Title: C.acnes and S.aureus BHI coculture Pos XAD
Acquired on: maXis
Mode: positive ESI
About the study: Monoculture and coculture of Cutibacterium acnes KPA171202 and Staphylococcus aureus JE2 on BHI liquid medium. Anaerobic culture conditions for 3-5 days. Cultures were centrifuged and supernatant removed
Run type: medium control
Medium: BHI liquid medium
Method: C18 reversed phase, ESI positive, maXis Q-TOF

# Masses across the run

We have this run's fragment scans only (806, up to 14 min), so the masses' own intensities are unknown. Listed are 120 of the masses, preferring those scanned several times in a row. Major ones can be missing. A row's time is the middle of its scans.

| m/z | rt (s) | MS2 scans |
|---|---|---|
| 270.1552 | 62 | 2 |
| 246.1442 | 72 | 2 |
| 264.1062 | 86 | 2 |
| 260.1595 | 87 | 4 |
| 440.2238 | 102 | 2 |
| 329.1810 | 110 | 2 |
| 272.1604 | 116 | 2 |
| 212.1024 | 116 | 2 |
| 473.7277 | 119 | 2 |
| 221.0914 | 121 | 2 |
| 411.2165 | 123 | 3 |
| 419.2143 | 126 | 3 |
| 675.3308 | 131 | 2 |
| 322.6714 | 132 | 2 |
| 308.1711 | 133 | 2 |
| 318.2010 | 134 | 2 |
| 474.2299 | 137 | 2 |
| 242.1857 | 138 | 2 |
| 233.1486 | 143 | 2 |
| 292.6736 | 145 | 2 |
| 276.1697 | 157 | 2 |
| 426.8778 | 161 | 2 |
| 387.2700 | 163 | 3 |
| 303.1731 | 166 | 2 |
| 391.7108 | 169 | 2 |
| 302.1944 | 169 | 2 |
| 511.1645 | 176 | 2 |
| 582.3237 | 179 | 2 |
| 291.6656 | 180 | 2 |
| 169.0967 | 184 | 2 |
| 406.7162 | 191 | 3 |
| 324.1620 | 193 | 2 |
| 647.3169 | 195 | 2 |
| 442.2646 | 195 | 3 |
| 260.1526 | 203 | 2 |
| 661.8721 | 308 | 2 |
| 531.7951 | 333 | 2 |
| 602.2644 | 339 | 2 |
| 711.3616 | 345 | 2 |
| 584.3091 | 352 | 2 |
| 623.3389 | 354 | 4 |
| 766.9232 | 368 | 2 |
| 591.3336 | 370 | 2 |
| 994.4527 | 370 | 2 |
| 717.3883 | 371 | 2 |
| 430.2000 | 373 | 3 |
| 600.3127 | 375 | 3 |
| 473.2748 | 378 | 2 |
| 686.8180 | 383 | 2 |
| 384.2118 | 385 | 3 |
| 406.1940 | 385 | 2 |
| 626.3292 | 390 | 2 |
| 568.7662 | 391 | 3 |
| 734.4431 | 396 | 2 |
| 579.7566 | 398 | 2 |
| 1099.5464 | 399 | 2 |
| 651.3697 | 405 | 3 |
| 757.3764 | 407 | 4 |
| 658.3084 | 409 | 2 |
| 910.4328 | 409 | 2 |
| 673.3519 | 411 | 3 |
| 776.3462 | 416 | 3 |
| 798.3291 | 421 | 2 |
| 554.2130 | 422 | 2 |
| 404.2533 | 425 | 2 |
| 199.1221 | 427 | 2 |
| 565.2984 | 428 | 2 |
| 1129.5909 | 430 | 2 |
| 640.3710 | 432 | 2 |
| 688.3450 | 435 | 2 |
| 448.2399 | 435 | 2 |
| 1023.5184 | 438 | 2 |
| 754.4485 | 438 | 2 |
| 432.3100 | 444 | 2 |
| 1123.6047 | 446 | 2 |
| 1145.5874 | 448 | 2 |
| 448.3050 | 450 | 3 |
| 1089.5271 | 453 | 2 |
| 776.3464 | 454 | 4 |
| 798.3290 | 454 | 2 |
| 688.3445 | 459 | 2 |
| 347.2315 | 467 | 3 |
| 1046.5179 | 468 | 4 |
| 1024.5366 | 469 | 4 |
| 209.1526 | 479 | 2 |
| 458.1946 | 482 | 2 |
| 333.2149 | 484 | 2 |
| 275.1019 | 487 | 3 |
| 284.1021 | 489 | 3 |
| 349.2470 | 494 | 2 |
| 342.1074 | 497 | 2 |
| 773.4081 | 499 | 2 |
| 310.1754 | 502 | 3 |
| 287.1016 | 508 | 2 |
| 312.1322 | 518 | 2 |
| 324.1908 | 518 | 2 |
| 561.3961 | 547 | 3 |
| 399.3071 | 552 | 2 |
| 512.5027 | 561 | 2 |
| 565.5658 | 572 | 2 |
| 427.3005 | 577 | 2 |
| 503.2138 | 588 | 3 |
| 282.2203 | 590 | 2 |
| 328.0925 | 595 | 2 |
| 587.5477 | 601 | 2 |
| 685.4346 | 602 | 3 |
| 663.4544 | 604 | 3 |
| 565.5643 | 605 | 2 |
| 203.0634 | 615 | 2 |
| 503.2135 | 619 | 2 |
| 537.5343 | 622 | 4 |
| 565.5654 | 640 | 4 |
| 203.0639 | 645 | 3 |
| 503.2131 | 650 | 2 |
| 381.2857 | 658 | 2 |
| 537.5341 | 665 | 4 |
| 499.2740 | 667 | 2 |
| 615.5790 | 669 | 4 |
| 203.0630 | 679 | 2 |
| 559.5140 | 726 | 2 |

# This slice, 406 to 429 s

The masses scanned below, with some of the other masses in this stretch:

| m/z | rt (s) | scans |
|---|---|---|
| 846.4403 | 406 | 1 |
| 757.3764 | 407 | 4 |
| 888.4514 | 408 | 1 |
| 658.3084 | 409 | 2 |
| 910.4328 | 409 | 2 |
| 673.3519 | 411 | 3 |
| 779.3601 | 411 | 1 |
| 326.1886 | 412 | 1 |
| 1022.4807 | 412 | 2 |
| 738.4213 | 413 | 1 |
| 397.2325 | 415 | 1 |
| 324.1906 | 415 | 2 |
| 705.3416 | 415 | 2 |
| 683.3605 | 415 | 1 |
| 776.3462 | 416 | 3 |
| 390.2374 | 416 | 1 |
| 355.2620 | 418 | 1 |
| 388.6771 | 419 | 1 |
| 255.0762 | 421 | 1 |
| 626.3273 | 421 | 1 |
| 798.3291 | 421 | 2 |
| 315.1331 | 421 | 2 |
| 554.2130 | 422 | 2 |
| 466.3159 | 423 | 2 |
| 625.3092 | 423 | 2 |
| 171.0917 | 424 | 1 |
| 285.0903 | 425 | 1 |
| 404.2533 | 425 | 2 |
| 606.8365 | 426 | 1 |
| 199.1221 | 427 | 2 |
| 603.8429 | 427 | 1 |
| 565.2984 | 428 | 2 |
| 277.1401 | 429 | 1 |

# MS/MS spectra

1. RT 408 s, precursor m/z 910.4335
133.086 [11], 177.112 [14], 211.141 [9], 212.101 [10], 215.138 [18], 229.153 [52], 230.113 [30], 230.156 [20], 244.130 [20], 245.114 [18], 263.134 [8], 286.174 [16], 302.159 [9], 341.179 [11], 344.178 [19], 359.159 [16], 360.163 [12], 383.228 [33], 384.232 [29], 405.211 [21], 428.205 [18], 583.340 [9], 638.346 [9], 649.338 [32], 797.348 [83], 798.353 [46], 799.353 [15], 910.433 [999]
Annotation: Small ions: 133.086 C6H13O3+. No confident formula. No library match.

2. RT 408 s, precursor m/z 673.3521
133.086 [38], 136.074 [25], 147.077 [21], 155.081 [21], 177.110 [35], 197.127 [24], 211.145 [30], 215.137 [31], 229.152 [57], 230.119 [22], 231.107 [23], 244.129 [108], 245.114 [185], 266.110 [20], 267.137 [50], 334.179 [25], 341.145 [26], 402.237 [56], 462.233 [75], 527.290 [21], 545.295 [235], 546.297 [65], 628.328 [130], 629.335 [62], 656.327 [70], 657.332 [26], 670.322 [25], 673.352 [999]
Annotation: Ion C31H50N6NaO9+, likely [M+Na]+ of C31H50N6O9; structure open. A better scan would help confirm this.
Peaks:
147.077 C8H12NaO+
155.081 C7H11N2O2+
229.152 C9H22N2NaO3+
231.107 C8H15N4O4+
266.110 C10H17N3NaO4+
267.137 C18H19O2+
334.179 C22H24NO2+
527.290 C24H44N2NaO9+ (loss of C7H6N4)
628.328 C30H47N5NaO8+ (loss of CH3NO)
629.335 C30H48N5NaO8+•
656.327 C31H47N5NaO9+ (loss of NH3)
673.352 C31H50N6NaO9+ (precursor)

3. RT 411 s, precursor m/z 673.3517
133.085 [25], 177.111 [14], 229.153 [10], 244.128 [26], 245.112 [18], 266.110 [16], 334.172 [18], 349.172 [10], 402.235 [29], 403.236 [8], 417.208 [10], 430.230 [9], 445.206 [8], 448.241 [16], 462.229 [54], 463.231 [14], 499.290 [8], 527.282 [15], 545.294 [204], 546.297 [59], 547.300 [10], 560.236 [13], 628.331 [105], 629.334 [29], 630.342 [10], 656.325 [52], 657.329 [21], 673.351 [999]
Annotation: Ion C31H50N6NaO9+, likely [M+Na]+ of C31H50N6O9; structure open.
Peaks:
244.128 C10H18N3O4+
462.229 C20H33N5NaO6+
628.331 C30H47N5NaO8+ (loss of CH3NO)
630.342 C30H49N5NaO8+ (loss of HNCO)
656.325 C31H47N5NaO9+ (loss of NH3)
673.351 C31H50N6NaO9+ (precursor)

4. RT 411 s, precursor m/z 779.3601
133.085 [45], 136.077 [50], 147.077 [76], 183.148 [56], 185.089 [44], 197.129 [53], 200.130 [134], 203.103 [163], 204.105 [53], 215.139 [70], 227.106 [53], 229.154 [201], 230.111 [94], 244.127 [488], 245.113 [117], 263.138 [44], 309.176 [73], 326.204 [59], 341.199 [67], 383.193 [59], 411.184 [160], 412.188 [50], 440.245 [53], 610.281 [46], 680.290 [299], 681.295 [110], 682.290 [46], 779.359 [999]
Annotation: Tentative composition C37H52N6NaO11+. This ion alone may not settle the call.
Peaks:
147.077 C8H12NaO+
183.148 C10H19N2O+
200.130 C13H16N2+•
227.106 C15H15O2+
229.154 C11H21N2O3+
230.111 C7H17N3NaO4+
263.138 C14H19N2O3+
610.281 C29H41N5NaO8+ (loss of C8H11NO3)
779.359 C37H52N6NaO11+ (precursor)

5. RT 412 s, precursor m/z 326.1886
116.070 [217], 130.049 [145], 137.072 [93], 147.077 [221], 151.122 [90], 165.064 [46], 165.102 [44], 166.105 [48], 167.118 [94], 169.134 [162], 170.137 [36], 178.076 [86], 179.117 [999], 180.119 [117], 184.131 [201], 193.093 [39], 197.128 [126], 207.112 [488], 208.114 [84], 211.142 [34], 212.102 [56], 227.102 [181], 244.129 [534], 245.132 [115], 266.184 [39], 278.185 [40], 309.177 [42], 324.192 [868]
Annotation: Small ions: 169.134 C9H17N2O+, 167.118 C9H15N2O+, 151.122 C9H15N2+, 116.070 C5H10NO2+. No confident formula. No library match.

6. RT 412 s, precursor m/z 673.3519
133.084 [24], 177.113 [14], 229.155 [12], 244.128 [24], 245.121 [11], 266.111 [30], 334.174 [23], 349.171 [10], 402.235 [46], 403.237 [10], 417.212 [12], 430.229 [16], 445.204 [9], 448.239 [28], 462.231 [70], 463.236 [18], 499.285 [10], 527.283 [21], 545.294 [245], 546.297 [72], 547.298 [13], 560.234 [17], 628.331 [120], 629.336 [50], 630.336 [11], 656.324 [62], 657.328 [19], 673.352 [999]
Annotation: Ion C31H50N6NaO9+, likely [M+Na]+ of C31H50N6O9; structure open.
Peaks:
244.128 C10H18N3O4+
245.121 C7H18N4NaO4+
560.234 C24H35N5NaO9+ (loss of C7H15N)
628.331 C30H47N5NaO8+ (loss of CH3NO)
656.324 C31H47N5NaO9+ (loss of NH3)
673.352 C31H50N6NaO9+ (precursor)

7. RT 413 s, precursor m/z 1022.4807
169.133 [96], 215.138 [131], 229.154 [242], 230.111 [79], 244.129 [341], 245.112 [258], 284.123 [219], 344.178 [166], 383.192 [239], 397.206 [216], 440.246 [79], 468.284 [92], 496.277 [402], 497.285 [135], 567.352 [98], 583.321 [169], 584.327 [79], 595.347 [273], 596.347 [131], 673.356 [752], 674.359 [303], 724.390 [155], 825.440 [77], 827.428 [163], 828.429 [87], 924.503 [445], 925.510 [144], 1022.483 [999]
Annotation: Losses from the precursor: H3PO4 to 924.503. Small ions: 169.133 C9H17N2O+. No confident formula. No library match.

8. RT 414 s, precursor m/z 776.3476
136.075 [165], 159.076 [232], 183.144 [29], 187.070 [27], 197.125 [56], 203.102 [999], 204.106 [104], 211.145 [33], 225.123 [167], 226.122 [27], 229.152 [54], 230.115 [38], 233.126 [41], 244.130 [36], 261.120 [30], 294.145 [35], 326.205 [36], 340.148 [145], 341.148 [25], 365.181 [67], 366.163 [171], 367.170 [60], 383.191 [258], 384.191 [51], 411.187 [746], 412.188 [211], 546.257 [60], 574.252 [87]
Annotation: Ion C35H50N7O13+, likely [M+H]+ of C35H49N7O13; structure open. Class: Polypeptides.
Peaks:
136.075 C8H10NO+
159.076 C6H11N2O3+
203.102 C8H15N2O4+
225.123 C11H17N2O3+
340.148 C15H22N3O6+
Chance of each structure for C35H49N7O13 [M+H]+:
CC(C)CC(NC(=O)C1CCC(=O)N1)C(=O)NC(CC(=O)O)C(=O)NC(C)C(=O)NC(Cc1ccc(O)cc1)C(=O)N1CCCC1C(=O)NC(CO)C(=O)O (in silico) (0.10)
other (0.90)

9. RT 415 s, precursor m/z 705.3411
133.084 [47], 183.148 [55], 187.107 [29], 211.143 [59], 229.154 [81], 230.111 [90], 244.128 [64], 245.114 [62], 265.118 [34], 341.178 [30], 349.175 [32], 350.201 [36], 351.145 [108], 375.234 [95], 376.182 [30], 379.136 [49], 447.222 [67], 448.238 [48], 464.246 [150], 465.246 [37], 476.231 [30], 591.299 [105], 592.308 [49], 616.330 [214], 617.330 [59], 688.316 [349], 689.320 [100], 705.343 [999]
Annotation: Losses from the precursor: NH3 to 688.316. Tentative formulas, best first: C30H54N2NaO15+, score 0.24. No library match.

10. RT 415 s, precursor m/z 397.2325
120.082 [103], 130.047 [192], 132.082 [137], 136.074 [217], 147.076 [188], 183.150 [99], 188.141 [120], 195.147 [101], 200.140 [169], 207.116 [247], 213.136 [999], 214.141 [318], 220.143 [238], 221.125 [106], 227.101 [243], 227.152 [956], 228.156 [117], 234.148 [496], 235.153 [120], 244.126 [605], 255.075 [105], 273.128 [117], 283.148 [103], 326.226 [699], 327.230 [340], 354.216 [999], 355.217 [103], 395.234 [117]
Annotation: No confident formula. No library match.

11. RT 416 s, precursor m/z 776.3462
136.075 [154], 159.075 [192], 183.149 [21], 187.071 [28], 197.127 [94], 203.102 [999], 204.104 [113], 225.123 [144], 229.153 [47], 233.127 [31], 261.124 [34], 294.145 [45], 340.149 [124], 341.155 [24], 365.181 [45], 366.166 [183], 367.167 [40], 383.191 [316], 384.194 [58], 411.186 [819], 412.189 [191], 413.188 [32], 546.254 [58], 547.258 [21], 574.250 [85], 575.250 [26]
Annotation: Ion C35H50N7O13+, likely [M+H]+ of C35H49N7O13; structure open. Class: Polypeptides.
Peaks:
136.075 C8H10NO+
159.075 C6H11N2O3+
197.127 C10H17N2O2+
203.102 C8H15N2O4+
225.123 C11H17N2O3+
229.153 C11H21N2O3+
Chance of each structure for C35H49N7O13 [M+H]+:
CC(C)CC(NC(=O)C1CCC(=O)N1)C(=O)NC(CC(=O)O)C(=O)NC(C)C(=O)NC(Cc1ccc(O)cc1)C(=O)N1CCCC1C(=O)NC(CO)C(=O)O (in silico) (0.10)
other (0.90)

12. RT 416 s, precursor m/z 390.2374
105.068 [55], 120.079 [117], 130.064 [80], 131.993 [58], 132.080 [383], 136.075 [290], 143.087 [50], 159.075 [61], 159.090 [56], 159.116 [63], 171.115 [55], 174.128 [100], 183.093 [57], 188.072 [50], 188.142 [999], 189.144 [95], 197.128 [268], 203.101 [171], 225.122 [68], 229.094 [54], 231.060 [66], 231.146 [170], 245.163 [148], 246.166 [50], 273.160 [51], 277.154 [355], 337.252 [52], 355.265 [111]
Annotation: Tentative composition C21H32N3O4+. A better scan would help confirm this.
Peaks:
130.064 C9H8N+
132.080 C9H10N+
136.075 C8H10NO+
159.075 C6H11N2O3+
159.090 C10H11N2+
159.116 C12H15+
171.115 C13H15+
188.142 C13H18N+
197.128 C10H17N2O2+ (loss of C11H15NO2)
203.101 C8H15N2O4+ (loss of C13H17N)
225.122 C11H17N2O3+ (loss of C10H15NO)
245.163 C15H21N2O+ (loss of C6H11NO3)
273.160 C16H21N2O2+ (loss of C5H11NO2)
277.154 C15H21N2O3+ (loss of C6H11NO)

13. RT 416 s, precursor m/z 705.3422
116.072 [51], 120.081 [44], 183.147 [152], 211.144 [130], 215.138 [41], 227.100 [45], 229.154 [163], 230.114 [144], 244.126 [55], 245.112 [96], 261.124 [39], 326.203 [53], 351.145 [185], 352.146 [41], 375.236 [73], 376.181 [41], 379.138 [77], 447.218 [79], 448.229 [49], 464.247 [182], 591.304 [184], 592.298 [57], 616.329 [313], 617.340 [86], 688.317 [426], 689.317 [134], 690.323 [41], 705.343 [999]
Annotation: Losses from the precursor: NH3 to 688.317. Tentative formulas, best first: C36H50N4NaO9+, score 0.12. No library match.

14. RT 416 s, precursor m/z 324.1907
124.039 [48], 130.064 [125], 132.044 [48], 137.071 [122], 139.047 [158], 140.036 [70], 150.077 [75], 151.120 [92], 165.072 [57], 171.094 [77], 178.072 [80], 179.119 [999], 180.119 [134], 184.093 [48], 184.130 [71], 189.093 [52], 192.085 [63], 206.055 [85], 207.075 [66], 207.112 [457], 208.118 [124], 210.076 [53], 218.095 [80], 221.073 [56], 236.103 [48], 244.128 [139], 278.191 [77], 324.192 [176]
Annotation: The ion is C16H26N3O4+. A better scan would help confirm this.

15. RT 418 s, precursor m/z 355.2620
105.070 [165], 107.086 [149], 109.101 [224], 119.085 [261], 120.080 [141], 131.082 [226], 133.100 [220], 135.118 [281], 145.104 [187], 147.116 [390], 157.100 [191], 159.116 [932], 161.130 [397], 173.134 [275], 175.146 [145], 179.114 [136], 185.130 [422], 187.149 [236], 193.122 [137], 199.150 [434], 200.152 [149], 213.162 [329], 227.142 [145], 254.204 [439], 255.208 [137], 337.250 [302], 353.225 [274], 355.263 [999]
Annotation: Losses from the precursor: H2O to 337.250. Small ions: 159.116 C12H15+, 157.100 C12H13+, 147.116 C11H15+, 133.100 C10H13+, 119.085 C9H11+, 109.101 C8H13+, 107.086 C8H11+, 105.070 C8H9+. No confident formula. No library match.

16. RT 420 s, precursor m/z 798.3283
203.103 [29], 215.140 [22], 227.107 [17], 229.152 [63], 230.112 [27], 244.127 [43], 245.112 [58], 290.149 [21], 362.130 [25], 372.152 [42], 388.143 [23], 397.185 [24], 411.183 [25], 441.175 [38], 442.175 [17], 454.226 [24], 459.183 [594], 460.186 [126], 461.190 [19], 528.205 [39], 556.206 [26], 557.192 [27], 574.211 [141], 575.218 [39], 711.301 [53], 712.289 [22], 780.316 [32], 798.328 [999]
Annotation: Ion C35H49N7NaO13+, likely [M+Na]+ of C35H49N7O13; structure open. This ion alone may not settle the call.
Peaks:
229.152 C9H22N2NaO3+
780.316 C35H47N7NaO12+ (loss of H2O)
798.328 C35H49N7NaO13+ (precursor)

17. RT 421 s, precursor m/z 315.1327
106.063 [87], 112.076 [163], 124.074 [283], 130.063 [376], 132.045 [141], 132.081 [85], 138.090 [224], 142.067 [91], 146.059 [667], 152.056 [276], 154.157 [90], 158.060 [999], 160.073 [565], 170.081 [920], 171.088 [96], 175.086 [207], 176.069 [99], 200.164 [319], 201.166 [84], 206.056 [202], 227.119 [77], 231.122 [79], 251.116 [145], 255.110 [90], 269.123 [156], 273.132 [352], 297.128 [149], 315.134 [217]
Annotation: Ion C17H19N2O4+, likely [M+H]+ of C17H18N2O4; structure open.
Peaks:
112.076 C6H10NO+
132.081 C9H10N+ (loss of C8H9NO4)
138.090 C8H12NO+ (loss of C9H7NO3)
146.059 C9H8NO+ (loss of C8H11NO3)
158.060 C10H8NO+ (loss of C7H11NO3)
170.081 C8H12NO3+ (loss of C9H7NO)
175.086 C10H11N2O+ (loss of C7H8O3)
176.069 C10H10NO2+ (loss of C7H9NO2)
206.056 C11H10O4+•
251.116 C16H15N2O+ (loss of CH2O2 + H2O)
255.110 C15H15N2O2+ (loss of C2H4O2)
315.134 C17H19N2O4+ (precursor)

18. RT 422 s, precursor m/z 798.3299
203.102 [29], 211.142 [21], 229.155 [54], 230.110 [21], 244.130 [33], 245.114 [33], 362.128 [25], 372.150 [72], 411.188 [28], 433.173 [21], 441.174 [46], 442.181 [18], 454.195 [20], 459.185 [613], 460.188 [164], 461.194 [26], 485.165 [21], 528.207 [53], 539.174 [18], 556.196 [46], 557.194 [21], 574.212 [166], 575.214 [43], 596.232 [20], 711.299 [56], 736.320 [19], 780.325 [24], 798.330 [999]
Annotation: Tentative composition C35H49N7NaO13+. This ion alone may not settle the call.
Peaks:
711.299 C34H43N6O11+
798.330 C35H49N7NaO13+ (precursor)

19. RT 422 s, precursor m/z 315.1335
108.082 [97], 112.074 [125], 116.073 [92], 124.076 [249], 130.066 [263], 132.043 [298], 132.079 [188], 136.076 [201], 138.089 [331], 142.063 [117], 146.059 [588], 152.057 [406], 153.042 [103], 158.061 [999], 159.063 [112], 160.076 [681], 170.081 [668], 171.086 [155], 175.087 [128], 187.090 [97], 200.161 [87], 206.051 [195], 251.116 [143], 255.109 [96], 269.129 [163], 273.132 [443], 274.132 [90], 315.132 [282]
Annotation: Losses from the precursor: CH2O2 to 269.129, CH2O2 + H2O to 251.116. Small ions: 170.081 C8H12NO3+, 136.076 C8H10NO+. Possible markers: 136.076 (tyrosine immonium). No confident formula. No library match.

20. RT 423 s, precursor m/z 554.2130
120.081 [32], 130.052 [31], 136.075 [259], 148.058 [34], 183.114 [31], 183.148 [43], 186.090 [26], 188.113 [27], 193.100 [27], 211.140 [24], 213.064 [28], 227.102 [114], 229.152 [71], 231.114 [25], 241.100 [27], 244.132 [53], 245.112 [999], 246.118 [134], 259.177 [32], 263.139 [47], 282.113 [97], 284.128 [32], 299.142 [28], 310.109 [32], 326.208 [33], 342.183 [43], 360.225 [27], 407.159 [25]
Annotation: Tentative composition C28H32N3O9+. A better scan would help confirm this.
Peaks:
136.075 C8H10NO+
183.148 C10H19N2O+
227.102 C10H15N2O4+
229.152 C11H21N2O3+
244.132 C15H18NO2+
245.112 C10H17N2O5+
263.139 C14H19N2O3+
282.113 C17H16NO3+
342.183 C24H24NO+

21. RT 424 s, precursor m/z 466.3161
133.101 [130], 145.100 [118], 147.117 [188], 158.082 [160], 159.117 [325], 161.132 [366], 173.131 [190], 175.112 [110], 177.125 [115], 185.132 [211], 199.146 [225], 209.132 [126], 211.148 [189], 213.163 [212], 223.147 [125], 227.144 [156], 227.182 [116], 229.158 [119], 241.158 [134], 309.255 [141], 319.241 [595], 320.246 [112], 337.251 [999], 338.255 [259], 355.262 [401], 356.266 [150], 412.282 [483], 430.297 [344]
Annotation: [M+H]+, C26H43NO6, CC(CCC(=O)NCC(=O)O)C1CCC2C3C(O)C(O)C4CC(O)CCC4(C)C3CCC12C, glycohyocholic acid [level 2]. Belongs to Lipids and lipid-like molecules / Steroids and steroid derivatives.
Peaks:
133.101 C10H13+
145.100 C11H13+
147.117 C11H15+
161.132 C12H17+
173.131 C13H17+
185.132 C14H17+
199.146 C15H19+
209.132 C16H17+
211.148 C16H19+
213.163 C16H21+
223.147 C17H19+
229.158 C16H21O+
241.158 C17H21O+
309.255 C23H33+
319.241 C24H31+
337.251 C24H33O+
355.262 C24H35O2+
412.282 C26H38NO3+ (loss of 3 H2O)

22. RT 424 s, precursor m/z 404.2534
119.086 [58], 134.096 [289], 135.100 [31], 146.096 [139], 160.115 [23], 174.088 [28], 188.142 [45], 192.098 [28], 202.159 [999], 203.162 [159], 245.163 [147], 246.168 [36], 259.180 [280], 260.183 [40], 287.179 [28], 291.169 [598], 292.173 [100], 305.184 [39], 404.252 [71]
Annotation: Small ions: 146.096 C10H12N+, 134.096 C9H12N+, 119.086 C9H11+. Tentative formulas, best first: C22H34N3O4+, score 0.26. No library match.

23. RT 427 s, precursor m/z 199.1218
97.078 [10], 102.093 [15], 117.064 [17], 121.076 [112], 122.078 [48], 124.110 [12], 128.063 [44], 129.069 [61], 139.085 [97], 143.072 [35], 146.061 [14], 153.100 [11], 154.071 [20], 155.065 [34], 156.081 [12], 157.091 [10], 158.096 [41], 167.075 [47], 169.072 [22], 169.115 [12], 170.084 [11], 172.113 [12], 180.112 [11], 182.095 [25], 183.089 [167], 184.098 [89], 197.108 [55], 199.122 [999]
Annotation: The ion is C13H15N2+. A better scan would help confirm this.

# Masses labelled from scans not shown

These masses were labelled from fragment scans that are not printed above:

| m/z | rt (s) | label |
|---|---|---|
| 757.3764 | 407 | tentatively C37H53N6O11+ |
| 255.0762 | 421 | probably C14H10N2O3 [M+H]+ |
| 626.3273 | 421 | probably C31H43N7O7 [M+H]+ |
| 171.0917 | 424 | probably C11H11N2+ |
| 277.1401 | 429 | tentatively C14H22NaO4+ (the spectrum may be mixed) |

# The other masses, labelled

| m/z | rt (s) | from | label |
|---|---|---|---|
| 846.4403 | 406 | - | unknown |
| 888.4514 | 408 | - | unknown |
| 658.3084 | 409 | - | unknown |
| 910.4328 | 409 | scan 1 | unknown |
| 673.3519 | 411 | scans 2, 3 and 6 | probably C31H50N6O9 [M+Na]+ |
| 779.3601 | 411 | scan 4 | tentatively C37H52N6NaO11+ |
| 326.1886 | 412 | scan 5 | unknown |
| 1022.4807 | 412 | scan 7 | unknown |
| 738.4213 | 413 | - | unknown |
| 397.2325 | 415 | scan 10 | unknown |
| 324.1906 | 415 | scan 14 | probably C16H26N3O4+ |
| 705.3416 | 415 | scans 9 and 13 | unknown |
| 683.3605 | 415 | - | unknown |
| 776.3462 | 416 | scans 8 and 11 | probably C35H49N7O13 [M+H]+ |
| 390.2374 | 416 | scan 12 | tentatively C21H32N3O4+ |
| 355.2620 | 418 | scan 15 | unknown |
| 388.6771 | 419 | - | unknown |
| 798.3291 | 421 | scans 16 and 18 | probably C35H49N7O13 [M+Na]+ |
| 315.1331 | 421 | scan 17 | probably C17H18N2O4 [M+H]+ |
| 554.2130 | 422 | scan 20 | tentatively C28H32N3O9+ |
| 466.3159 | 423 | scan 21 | putatively glycohyocholic acid, C26H43NO6 [M+H]+ |
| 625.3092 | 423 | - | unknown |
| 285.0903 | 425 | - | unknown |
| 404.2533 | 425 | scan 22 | unknown |
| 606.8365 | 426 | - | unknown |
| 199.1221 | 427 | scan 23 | probably C13H15N2+ |
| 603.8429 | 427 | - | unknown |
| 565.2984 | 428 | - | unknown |